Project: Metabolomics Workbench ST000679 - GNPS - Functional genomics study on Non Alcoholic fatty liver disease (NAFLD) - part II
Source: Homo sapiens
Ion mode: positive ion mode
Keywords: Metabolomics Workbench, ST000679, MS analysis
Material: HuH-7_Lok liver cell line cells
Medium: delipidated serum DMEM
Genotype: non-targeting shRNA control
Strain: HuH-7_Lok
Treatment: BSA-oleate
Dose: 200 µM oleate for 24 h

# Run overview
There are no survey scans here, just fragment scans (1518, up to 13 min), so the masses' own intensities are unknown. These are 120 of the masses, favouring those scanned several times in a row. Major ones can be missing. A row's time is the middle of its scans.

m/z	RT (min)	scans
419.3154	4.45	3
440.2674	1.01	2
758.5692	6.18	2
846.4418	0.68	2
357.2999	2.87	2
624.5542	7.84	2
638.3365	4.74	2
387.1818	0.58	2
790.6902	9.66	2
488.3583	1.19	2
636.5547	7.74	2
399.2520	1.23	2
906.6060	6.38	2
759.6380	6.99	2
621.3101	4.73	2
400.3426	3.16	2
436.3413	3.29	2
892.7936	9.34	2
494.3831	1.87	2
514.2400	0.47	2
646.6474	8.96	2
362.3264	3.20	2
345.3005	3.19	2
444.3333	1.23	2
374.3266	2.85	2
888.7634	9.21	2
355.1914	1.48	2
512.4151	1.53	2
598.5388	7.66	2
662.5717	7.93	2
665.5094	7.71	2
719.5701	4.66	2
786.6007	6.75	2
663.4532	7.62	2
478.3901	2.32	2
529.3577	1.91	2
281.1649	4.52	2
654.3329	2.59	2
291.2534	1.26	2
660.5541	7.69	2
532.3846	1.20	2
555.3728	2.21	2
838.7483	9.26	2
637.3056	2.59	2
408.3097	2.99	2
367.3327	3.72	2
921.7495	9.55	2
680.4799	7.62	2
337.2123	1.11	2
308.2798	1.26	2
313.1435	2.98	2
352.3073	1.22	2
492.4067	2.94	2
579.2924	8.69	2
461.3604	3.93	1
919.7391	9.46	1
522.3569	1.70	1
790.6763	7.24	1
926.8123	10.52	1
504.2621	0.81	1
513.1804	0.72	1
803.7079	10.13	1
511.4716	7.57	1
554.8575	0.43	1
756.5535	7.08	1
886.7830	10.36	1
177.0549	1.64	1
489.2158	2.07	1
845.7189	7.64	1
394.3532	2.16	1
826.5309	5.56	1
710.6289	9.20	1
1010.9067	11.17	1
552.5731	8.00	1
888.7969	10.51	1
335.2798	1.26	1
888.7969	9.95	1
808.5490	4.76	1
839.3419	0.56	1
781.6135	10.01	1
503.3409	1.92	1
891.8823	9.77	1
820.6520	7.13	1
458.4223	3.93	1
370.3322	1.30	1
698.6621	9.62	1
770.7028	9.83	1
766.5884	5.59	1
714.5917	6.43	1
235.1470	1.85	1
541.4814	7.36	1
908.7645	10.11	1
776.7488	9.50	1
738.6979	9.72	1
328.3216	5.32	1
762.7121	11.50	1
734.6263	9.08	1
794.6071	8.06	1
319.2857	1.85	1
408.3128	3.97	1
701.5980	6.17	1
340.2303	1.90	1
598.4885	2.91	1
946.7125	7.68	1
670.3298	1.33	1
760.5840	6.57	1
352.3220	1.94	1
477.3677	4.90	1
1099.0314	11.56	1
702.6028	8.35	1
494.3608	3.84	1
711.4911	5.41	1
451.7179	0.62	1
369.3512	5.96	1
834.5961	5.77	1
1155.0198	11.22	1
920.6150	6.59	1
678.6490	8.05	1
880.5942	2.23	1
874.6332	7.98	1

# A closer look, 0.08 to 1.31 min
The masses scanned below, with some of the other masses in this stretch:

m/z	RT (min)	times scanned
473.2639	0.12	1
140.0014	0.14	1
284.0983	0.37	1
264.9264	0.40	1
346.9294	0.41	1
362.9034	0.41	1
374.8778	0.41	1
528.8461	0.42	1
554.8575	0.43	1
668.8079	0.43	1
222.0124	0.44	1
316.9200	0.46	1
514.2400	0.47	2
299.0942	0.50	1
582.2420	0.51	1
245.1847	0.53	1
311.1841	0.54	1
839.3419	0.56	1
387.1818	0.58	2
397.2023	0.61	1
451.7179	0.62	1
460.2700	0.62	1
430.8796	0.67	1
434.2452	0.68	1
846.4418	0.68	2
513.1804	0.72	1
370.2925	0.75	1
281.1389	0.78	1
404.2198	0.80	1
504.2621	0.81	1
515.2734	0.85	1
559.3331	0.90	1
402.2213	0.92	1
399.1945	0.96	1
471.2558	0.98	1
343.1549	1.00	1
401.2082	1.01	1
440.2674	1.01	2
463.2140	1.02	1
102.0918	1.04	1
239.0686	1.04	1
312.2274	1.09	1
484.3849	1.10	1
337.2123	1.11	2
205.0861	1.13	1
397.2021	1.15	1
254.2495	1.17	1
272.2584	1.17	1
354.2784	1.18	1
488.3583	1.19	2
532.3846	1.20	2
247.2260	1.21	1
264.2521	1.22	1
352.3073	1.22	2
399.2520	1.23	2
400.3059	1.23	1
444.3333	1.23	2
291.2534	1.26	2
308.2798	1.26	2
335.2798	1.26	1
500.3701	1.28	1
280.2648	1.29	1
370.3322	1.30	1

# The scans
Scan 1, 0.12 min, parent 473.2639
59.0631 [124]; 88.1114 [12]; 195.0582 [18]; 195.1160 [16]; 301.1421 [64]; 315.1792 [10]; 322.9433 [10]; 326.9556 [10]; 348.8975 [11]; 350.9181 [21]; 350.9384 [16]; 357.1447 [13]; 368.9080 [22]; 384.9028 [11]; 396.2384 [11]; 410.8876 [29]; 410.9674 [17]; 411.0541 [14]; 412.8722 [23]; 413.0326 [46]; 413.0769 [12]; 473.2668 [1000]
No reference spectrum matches. No formula scored well. Small ions: 88.1114 C5H14N+.

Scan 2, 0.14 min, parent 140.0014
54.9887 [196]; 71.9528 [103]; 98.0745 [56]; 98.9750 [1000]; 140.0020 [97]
Reads as inorganic or metal-containing ion. Confidence 0.80.

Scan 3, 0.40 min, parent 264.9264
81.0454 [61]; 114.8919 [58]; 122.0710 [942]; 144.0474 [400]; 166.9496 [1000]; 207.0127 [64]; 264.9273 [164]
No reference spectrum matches. No formula scored well. Losses from the precursor: H3PO4 to 166.9496.

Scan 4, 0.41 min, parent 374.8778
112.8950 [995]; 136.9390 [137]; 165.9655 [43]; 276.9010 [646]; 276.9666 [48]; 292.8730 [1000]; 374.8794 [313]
Reads as inorganic or metal-containing ion. Confidence 0.80.

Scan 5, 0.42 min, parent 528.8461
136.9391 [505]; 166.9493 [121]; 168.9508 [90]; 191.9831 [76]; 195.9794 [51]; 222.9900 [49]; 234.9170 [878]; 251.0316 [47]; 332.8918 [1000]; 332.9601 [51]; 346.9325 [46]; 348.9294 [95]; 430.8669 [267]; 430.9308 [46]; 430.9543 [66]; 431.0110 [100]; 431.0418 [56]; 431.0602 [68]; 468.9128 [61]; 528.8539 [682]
Reads as inorganic or metal-containing ion. Confidence 0.80.

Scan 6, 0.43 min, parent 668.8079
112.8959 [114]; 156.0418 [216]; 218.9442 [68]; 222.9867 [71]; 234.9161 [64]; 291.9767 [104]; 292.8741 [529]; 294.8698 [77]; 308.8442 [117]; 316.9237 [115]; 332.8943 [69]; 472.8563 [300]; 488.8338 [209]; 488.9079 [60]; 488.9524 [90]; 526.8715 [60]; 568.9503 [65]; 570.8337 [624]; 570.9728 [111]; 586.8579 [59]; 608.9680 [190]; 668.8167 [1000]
Reads as inorganic or metal-containing ion. Confidence 0.80.

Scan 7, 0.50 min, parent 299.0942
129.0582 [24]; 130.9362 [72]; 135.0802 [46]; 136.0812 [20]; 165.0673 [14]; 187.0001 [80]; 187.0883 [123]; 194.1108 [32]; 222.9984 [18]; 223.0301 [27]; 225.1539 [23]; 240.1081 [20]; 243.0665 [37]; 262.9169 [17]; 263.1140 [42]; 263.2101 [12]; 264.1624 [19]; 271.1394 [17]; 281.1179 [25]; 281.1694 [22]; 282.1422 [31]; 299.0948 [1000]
Tentative composition C17H16ClN2O+.

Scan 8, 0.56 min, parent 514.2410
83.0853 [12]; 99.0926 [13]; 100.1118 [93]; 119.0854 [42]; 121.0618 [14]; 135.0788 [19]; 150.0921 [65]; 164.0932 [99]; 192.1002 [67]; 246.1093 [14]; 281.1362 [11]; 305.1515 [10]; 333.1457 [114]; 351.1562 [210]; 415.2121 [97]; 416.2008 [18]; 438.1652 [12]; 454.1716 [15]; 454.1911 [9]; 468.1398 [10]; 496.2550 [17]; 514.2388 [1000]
[M+H]+ of C24H31N7O6, probably N-Acetylpuromycin, COc1ccc(CC(NC(C)=O)C(=O)NC2C(CO)OC(n3cnc4c(N(C)C)ncnc43)C2O)cc1. Confidence 0.73.
Ranked candidates for C24H31N7O6 [M+H]+: N-Acetylpuromycin, COc1ccc(CC(NC(C)=O)C(=O)NC2C(CO)OC(n3cnc4c(N(C)C)ncnc43)C2O)cc1, p=0.73; something else, p=0.27
Annotated peaks: 83.0853: C6H11+; 99.0926: C5H11N2+; 100.1118: C6H14N+; 119.0854: C9H11+; 121.0618: C3H9N2O3+; 150.0921: C9H12NO+; 164.0932: C7H10N5+; 192.1002: C7H10N7+; 416.2008: C19H26N7O4+; 454.1716: C22H24N5O6+; 514.2388: C24H32N7O6+ (precursor)

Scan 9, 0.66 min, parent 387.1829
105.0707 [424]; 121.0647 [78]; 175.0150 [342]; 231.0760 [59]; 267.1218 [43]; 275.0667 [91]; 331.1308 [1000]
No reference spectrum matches. Candidate ion formulas, none certain: C20H24FN4O3+, score 0.12. Small ions: 105.0707 C8H9+.

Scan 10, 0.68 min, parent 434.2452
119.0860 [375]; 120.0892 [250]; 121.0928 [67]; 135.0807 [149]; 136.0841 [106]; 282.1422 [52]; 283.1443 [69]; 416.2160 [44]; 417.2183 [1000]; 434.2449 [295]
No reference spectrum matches. Candidate ion formulas, none certain: C26H32N3O3+, score 0.41. Losses from the precursor: NH3 to 417.2183. Small ions: 119.0860 C9H11+.

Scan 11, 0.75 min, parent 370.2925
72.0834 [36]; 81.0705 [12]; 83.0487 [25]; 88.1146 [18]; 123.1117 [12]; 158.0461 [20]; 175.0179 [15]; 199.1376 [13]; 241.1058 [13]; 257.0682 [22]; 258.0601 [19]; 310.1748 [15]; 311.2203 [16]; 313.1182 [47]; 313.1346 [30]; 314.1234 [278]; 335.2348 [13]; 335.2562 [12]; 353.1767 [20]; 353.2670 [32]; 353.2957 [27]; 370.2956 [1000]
Tentative composition C21H40NO4+. This spectrum alone may not be enough to confirm it.

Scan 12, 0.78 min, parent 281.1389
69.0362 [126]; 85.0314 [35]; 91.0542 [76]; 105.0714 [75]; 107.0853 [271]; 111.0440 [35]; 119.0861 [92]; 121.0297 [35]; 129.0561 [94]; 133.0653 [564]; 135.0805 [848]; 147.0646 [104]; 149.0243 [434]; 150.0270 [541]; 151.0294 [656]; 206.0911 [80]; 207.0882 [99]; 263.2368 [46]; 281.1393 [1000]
Ion C15H21O5+, likely [M+H]+ of C15H20O5; structure open. Confidence 0.74.
Annotated peaks: 91.0542: C7H7+; 107.0853: C8H11+; 111.0440: C6H7O2+; 119.0861: C9H11+; 133.0653: C9H9O+; 135.0805: C9H11O+; 147.0646: C6H11O4+; 149.0243: C8H5O3+; 281.1393: C15H21O5+ (precursor)

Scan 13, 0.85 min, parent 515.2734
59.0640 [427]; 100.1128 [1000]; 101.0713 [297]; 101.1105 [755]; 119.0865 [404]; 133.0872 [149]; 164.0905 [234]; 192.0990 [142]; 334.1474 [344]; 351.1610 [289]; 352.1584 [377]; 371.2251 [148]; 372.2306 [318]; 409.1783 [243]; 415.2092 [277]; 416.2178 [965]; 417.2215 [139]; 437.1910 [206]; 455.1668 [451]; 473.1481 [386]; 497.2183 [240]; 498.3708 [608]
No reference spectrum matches. No formula scored well. Small ions: 119.0865 C9H11+, 101.0713 C4H9N2O+, 100.1128 C6H14N+.

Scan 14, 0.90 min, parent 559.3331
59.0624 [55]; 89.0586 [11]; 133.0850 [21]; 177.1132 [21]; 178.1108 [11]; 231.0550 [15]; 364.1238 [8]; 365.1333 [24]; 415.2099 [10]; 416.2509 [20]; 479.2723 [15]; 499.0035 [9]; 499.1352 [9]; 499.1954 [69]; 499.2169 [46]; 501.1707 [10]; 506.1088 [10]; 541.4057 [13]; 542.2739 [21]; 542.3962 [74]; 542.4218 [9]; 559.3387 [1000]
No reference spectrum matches. No formula scored well. Small ions: 89.0586 C4H9O2+.

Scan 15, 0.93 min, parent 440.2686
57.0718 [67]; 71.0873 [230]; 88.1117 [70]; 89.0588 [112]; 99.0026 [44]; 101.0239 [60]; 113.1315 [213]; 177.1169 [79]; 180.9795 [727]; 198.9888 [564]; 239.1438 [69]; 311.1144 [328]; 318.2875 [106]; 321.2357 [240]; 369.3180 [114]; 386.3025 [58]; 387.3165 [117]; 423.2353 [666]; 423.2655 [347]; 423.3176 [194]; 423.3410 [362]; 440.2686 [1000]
Composition C20H42NO7S+; not identified further.

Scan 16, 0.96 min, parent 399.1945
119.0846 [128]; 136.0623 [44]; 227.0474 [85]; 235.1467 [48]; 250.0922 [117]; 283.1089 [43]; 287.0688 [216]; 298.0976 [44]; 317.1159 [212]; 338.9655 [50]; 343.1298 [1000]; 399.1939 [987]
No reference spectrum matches. Candidate ion formulas, none certain: C19H31N2O5S+, score 0.11.

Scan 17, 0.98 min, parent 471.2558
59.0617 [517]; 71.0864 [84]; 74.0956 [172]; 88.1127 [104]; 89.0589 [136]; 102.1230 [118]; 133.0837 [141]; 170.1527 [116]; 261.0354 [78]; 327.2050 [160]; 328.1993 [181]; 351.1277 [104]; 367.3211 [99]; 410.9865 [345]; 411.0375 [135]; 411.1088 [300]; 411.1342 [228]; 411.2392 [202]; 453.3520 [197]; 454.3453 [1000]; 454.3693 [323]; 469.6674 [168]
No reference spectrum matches. No formula scored well. Small ions: 89.0589 C4H9O2+, 88.1127 C5H14N+, 74.0956 C4H12N+, 71.0864 C5H11+.

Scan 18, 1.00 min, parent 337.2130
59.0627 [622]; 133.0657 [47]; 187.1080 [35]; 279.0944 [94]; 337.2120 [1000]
Tentative composition C18H34KO3+. Another ion of the same compound would help confirm this.

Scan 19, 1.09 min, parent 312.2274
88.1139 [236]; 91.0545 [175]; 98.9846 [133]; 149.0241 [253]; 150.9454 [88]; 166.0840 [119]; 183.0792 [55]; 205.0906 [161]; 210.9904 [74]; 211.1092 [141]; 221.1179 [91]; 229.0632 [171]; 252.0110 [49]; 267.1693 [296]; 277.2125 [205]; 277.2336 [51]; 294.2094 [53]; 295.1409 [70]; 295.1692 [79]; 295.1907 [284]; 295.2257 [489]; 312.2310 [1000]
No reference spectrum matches. Candidate ion formulas, none certain: C16H30N3O3+, score 0.15. Losses from the precursor: C2H7N to 267.1693. Small ions: 91.0545 C7H7+. Commonly read as 91.0545 (benzyl or tropylium), though other structures fit.

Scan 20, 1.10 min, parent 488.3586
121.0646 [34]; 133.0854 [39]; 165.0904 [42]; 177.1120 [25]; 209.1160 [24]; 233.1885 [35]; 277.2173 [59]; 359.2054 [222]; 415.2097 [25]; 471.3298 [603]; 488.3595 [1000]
[M+NH4]+ of C26H46O7, probably CC(C)(C)CC(C)(C)c1ccc(OCCOCCOCCOCCOCCOCCO)cc1. Confidence 0.78. Class: Benzene and substituted derivatives.
Ranked candidates for C26H46O7 [M+NH4]+: CC(C)(C)CC(C)(C)c1ccc(OCCOCCOCCOCCOCCOCCO)cc1, p=0.78; something else, p=0.22
Annotated peaks: 121.0646: C8H9O+; 165.0904: C10H13O2+; 209.1160: C12H17O3+; 233.1885: C16H25O+; 359.2054: C18H31O7+; 471.3298: C26H47O7+; 488.3595: C26H50NO7+ (precursor)

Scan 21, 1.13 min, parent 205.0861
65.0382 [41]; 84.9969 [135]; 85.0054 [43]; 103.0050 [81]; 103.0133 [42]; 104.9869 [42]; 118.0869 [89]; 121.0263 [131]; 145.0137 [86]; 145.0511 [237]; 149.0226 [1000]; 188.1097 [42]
[M+H-H2O]+ of C12H14O4; best candidate, uncertain: Monobutyl phthalate, CCCCOC(=O)c1ccccc1C(=O)O. Confidence 0.67. Class: Benzene and substituted derivatives.
Ranked candidates for C12H14O4 [M+H-H2O]+: Monobutyl phthalate, CCCCOC(=O)c1ccccc1C(=O)O, p=0.67; Diethyl phthalate, CCOC(=O)c1ccccc1C(=O)OCC, p=0.04; something else, p=0.29
Annotated peaks: 65.0382: C5H5+; 149.0226: C8H5O3+

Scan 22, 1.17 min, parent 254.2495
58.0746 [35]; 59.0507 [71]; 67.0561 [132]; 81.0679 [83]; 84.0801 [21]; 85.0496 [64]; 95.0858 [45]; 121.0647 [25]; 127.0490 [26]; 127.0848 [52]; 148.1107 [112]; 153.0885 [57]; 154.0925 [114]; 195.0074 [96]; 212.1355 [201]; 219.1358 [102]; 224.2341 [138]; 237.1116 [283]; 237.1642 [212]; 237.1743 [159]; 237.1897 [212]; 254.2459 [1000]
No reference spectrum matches. No formula scored well. Small ions: 95.0858 C7H11+.

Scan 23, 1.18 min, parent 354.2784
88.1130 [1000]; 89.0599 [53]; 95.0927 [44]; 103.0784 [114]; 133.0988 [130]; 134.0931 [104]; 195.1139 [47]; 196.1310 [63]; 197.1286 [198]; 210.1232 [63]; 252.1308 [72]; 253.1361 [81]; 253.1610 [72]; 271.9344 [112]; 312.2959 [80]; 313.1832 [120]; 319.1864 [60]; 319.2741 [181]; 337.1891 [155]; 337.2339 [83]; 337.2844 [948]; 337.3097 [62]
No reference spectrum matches. No formula scored well. Small ions: 89.0599 C4H9O2+, 88.1130 C5H14N+.

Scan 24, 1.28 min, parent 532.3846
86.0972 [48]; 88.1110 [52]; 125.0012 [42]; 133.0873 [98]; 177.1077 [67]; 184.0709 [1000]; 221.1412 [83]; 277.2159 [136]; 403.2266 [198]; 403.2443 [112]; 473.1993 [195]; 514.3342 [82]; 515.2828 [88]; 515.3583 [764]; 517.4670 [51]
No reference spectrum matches. No formula scored well. Losses from the precursor: NH3 to 515.3583. Small ions: 88.1110 C5H14N+.

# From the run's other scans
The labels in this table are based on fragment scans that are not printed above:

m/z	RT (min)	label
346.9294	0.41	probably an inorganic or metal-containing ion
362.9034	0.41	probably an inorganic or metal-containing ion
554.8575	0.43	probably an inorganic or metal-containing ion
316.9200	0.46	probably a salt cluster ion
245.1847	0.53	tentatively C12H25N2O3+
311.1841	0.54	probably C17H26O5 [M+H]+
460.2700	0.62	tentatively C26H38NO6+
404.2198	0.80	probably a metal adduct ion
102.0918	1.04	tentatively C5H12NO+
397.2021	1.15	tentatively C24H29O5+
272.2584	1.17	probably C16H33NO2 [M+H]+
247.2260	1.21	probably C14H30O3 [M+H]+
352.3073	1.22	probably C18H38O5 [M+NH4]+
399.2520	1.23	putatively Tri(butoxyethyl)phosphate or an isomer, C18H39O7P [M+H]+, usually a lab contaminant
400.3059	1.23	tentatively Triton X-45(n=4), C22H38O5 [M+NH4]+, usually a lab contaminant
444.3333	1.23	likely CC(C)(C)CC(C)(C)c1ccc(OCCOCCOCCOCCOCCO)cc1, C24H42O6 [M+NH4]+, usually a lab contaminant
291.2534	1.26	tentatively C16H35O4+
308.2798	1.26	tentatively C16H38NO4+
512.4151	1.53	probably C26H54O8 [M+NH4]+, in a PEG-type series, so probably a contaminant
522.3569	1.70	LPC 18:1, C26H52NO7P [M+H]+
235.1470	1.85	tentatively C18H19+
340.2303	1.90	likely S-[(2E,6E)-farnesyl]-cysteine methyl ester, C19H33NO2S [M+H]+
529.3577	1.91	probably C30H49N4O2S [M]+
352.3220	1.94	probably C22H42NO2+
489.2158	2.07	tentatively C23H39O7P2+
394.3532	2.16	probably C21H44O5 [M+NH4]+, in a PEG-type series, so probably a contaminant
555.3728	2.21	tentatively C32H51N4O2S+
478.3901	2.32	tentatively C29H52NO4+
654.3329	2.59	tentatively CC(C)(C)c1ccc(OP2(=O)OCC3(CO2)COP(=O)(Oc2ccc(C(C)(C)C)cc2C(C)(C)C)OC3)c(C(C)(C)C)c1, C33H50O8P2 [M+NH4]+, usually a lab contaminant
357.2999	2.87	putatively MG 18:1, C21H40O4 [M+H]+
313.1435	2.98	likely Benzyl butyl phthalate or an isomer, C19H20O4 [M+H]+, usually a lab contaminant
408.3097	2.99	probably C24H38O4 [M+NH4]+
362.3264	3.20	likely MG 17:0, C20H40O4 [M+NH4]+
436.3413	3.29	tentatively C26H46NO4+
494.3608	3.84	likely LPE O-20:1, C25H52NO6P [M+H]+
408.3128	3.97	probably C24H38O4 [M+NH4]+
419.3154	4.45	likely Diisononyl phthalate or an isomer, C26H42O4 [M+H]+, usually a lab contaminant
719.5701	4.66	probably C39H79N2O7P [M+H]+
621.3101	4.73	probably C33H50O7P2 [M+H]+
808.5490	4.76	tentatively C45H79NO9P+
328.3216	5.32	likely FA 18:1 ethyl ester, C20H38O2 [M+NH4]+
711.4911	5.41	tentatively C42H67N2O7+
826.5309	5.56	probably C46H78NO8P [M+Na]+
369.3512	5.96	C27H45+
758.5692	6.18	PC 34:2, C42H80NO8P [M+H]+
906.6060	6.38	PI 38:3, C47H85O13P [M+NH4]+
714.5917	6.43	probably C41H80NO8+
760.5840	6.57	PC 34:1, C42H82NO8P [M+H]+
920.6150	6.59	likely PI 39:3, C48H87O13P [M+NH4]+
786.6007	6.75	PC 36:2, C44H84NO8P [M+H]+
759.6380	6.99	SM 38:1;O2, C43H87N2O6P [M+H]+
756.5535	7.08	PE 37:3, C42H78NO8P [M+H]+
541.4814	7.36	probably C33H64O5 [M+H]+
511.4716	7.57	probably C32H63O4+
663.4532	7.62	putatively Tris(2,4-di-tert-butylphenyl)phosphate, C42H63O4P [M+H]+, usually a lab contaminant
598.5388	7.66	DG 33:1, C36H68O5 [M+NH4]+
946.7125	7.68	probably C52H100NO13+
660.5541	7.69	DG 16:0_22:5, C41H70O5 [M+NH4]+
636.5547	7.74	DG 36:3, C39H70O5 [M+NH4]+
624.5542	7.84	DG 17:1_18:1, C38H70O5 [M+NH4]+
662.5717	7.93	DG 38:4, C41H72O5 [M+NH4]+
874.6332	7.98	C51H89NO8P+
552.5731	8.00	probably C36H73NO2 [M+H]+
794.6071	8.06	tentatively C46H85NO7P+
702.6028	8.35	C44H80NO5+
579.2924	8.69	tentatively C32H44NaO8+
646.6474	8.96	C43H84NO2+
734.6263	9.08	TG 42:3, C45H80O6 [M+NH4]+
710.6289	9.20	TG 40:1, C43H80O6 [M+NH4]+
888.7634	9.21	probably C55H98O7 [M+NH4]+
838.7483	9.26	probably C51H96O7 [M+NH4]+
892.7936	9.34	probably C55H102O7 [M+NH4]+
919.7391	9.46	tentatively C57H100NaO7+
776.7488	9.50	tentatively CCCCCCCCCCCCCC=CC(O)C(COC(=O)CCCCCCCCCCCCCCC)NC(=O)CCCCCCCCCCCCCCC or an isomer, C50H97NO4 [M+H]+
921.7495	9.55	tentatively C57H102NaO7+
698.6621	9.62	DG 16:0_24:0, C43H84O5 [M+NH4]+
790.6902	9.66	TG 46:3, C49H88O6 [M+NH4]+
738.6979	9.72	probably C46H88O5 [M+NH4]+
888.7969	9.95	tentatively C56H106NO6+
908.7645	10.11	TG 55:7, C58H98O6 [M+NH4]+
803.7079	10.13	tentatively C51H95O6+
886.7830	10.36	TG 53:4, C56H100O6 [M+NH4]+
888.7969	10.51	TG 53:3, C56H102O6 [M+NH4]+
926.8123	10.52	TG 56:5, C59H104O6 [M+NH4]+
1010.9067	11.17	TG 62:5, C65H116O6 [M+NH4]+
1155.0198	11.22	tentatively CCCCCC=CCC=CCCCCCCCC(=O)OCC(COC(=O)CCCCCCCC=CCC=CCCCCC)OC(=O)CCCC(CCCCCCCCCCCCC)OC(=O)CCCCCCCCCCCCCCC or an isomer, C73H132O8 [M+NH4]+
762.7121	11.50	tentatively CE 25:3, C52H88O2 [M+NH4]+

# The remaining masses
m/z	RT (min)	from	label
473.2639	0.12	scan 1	no label
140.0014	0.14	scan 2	probably an inorganic or metal-containing ion
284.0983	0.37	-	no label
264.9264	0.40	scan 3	no label
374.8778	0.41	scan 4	probably an inorganic or metal-containing ion
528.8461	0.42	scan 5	probably an inorganic or metal-containing ion
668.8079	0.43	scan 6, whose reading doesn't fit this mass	no label
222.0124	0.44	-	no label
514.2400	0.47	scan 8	likely N-Acetylpuromycin, C24H31N7O6 [M+H]+
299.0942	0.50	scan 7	tentatively C17H16ClN2O+
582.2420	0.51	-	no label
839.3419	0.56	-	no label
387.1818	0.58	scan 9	no label
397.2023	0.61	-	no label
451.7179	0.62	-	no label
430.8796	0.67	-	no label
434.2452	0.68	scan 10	no label
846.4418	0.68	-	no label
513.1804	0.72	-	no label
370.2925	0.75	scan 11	tentatively C21H40NO4+
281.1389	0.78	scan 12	probably C15H20O5 [M+H]+
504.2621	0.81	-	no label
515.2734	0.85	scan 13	no label
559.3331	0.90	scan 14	no label
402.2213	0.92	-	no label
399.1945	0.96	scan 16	no label
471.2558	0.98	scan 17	no label
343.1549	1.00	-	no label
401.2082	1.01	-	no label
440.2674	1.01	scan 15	probably C20H42NO7S+
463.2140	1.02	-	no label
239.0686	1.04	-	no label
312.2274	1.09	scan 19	no label
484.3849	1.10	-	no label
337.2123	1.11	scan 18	tentatively C18H34KO3+
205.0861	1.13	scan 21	tentatively Monobutyl phthalate, C12H14O4 [M+H-H2O]+, usually a lab contaminant
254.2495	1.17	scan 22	no label
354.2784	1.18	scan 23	no label
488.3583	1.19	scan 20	likely CC(C)(C)CC(C)(C)c1ccc(OCCOCCOCCOCCOCCOCCO)cc1, C26H46O7 [M+NH4]+, usually a lab contaminant
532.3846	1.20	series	probably an ethoxylated polymer, one of a series 44.026 Da apart in neutral mass
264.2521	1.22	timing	probably [M+NH4]+ of the molecule that gives 247.2260 (C14H30O3)
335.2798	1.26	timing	probably [M+H]+ of the molecule that gives 352.3073 (C18H38O5)
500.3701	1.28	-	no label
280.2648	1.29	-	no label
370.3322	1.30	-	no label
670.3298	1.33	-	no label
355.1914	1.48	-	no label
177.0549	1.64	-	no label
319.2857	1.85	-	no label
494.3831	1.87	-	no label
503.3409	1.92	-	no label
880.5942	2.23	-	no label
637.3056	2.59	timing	probably [M+H]+ of the molecule that gives 654.3329 (C33H50O8P2), usually a lab contaminant
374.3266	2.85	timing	probably [M+NH4]+ of the molecule that gives 357.2999 (putatively MG 18:1)
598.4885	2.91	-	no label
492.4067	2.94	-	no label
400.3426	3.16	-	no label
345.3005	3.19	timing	probably [M+H]+ of the molecule that gives 362.3264 (likely MG 17:0)
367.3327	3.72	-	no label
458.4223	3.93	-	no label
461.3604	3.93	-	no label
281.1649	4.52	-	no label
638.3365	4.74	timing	probably [M+NH4]+ of the molecule that gives 621.3101 (C33H50O7P2)
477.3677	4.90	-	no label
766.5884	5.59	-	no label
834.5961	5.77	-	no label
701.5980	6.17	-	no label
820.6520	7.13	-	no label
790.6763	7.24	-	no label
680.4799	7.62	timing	probably [M+NH4]+ of the molecule that gives 663.4532 (putatively Tris(2,4-di-tert-butylphenyl)phosphate), usually a lab contaminant
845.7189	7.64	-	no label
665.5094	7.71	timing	probably [M+Na]+ of the molecule that gives 660.5541 (DG 16:0_22:5)
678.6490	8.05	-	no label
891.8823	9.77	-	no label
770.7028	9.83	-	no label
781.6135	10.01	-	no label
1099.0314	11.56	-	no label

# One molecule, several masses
- At 1.21 min, 2 masses probably come from one molecule, C14H30O3: 247.2260 [M+H]+ and 264.2521 [M+NH4]+.
- At 1.22 min, 2 masses probably come from one molecule, C18H38O5: 352.3073 [M+NH4]+ and 335.2798 [M+H]+.
- At 2.59 min, 2 masses probably come from one molecule, tentatively CC(C)(C)c1ccc(OP2(=O)OCC3(CO2)COP(=O)(Oc2ccc(C(C)(C)C)cc2C(C)(C)C)OC3)c(C(C)(C)C)c1 (C33H50O8P2), usually a lab contaminant: 654.3329 [M+NH4]+ and 637.3056 [M+H]+.
- At 2.87 min, 2 masses probably come from one molecule, putatively MG 18:1 (C21H40O4): 357.2999 [M+H]+ and 374.3266 [M+NH4]+.
- At 3.20 min, 2 masses probably come from one molecule, likely MG 17:0 (C20H40O4): 362.3264 [M+NH4]+ and 345.3005 [M+H]+.
- At 4.73 min, 2 masses probably come from one molecule, C33H50O7P2: 621.3101 [M+H]+ and 638.3365 [M+NH4]+.
- At 7.62 min, 2 masses probably come from one molecule, putatively Tris(2,4-di-tert-butylphenyl)phosphate (C42H63O4P), usually a lab contaminant: 663.4532 [M+H]+ and 680.4799 [M+NH4]+.
- At 7.69 min, 2 masses probably come from one molecule, DG 16:0_22:5 (C41H70O5): 660.5541 [M+NH4]+ and 665.5094 [M+Na]+.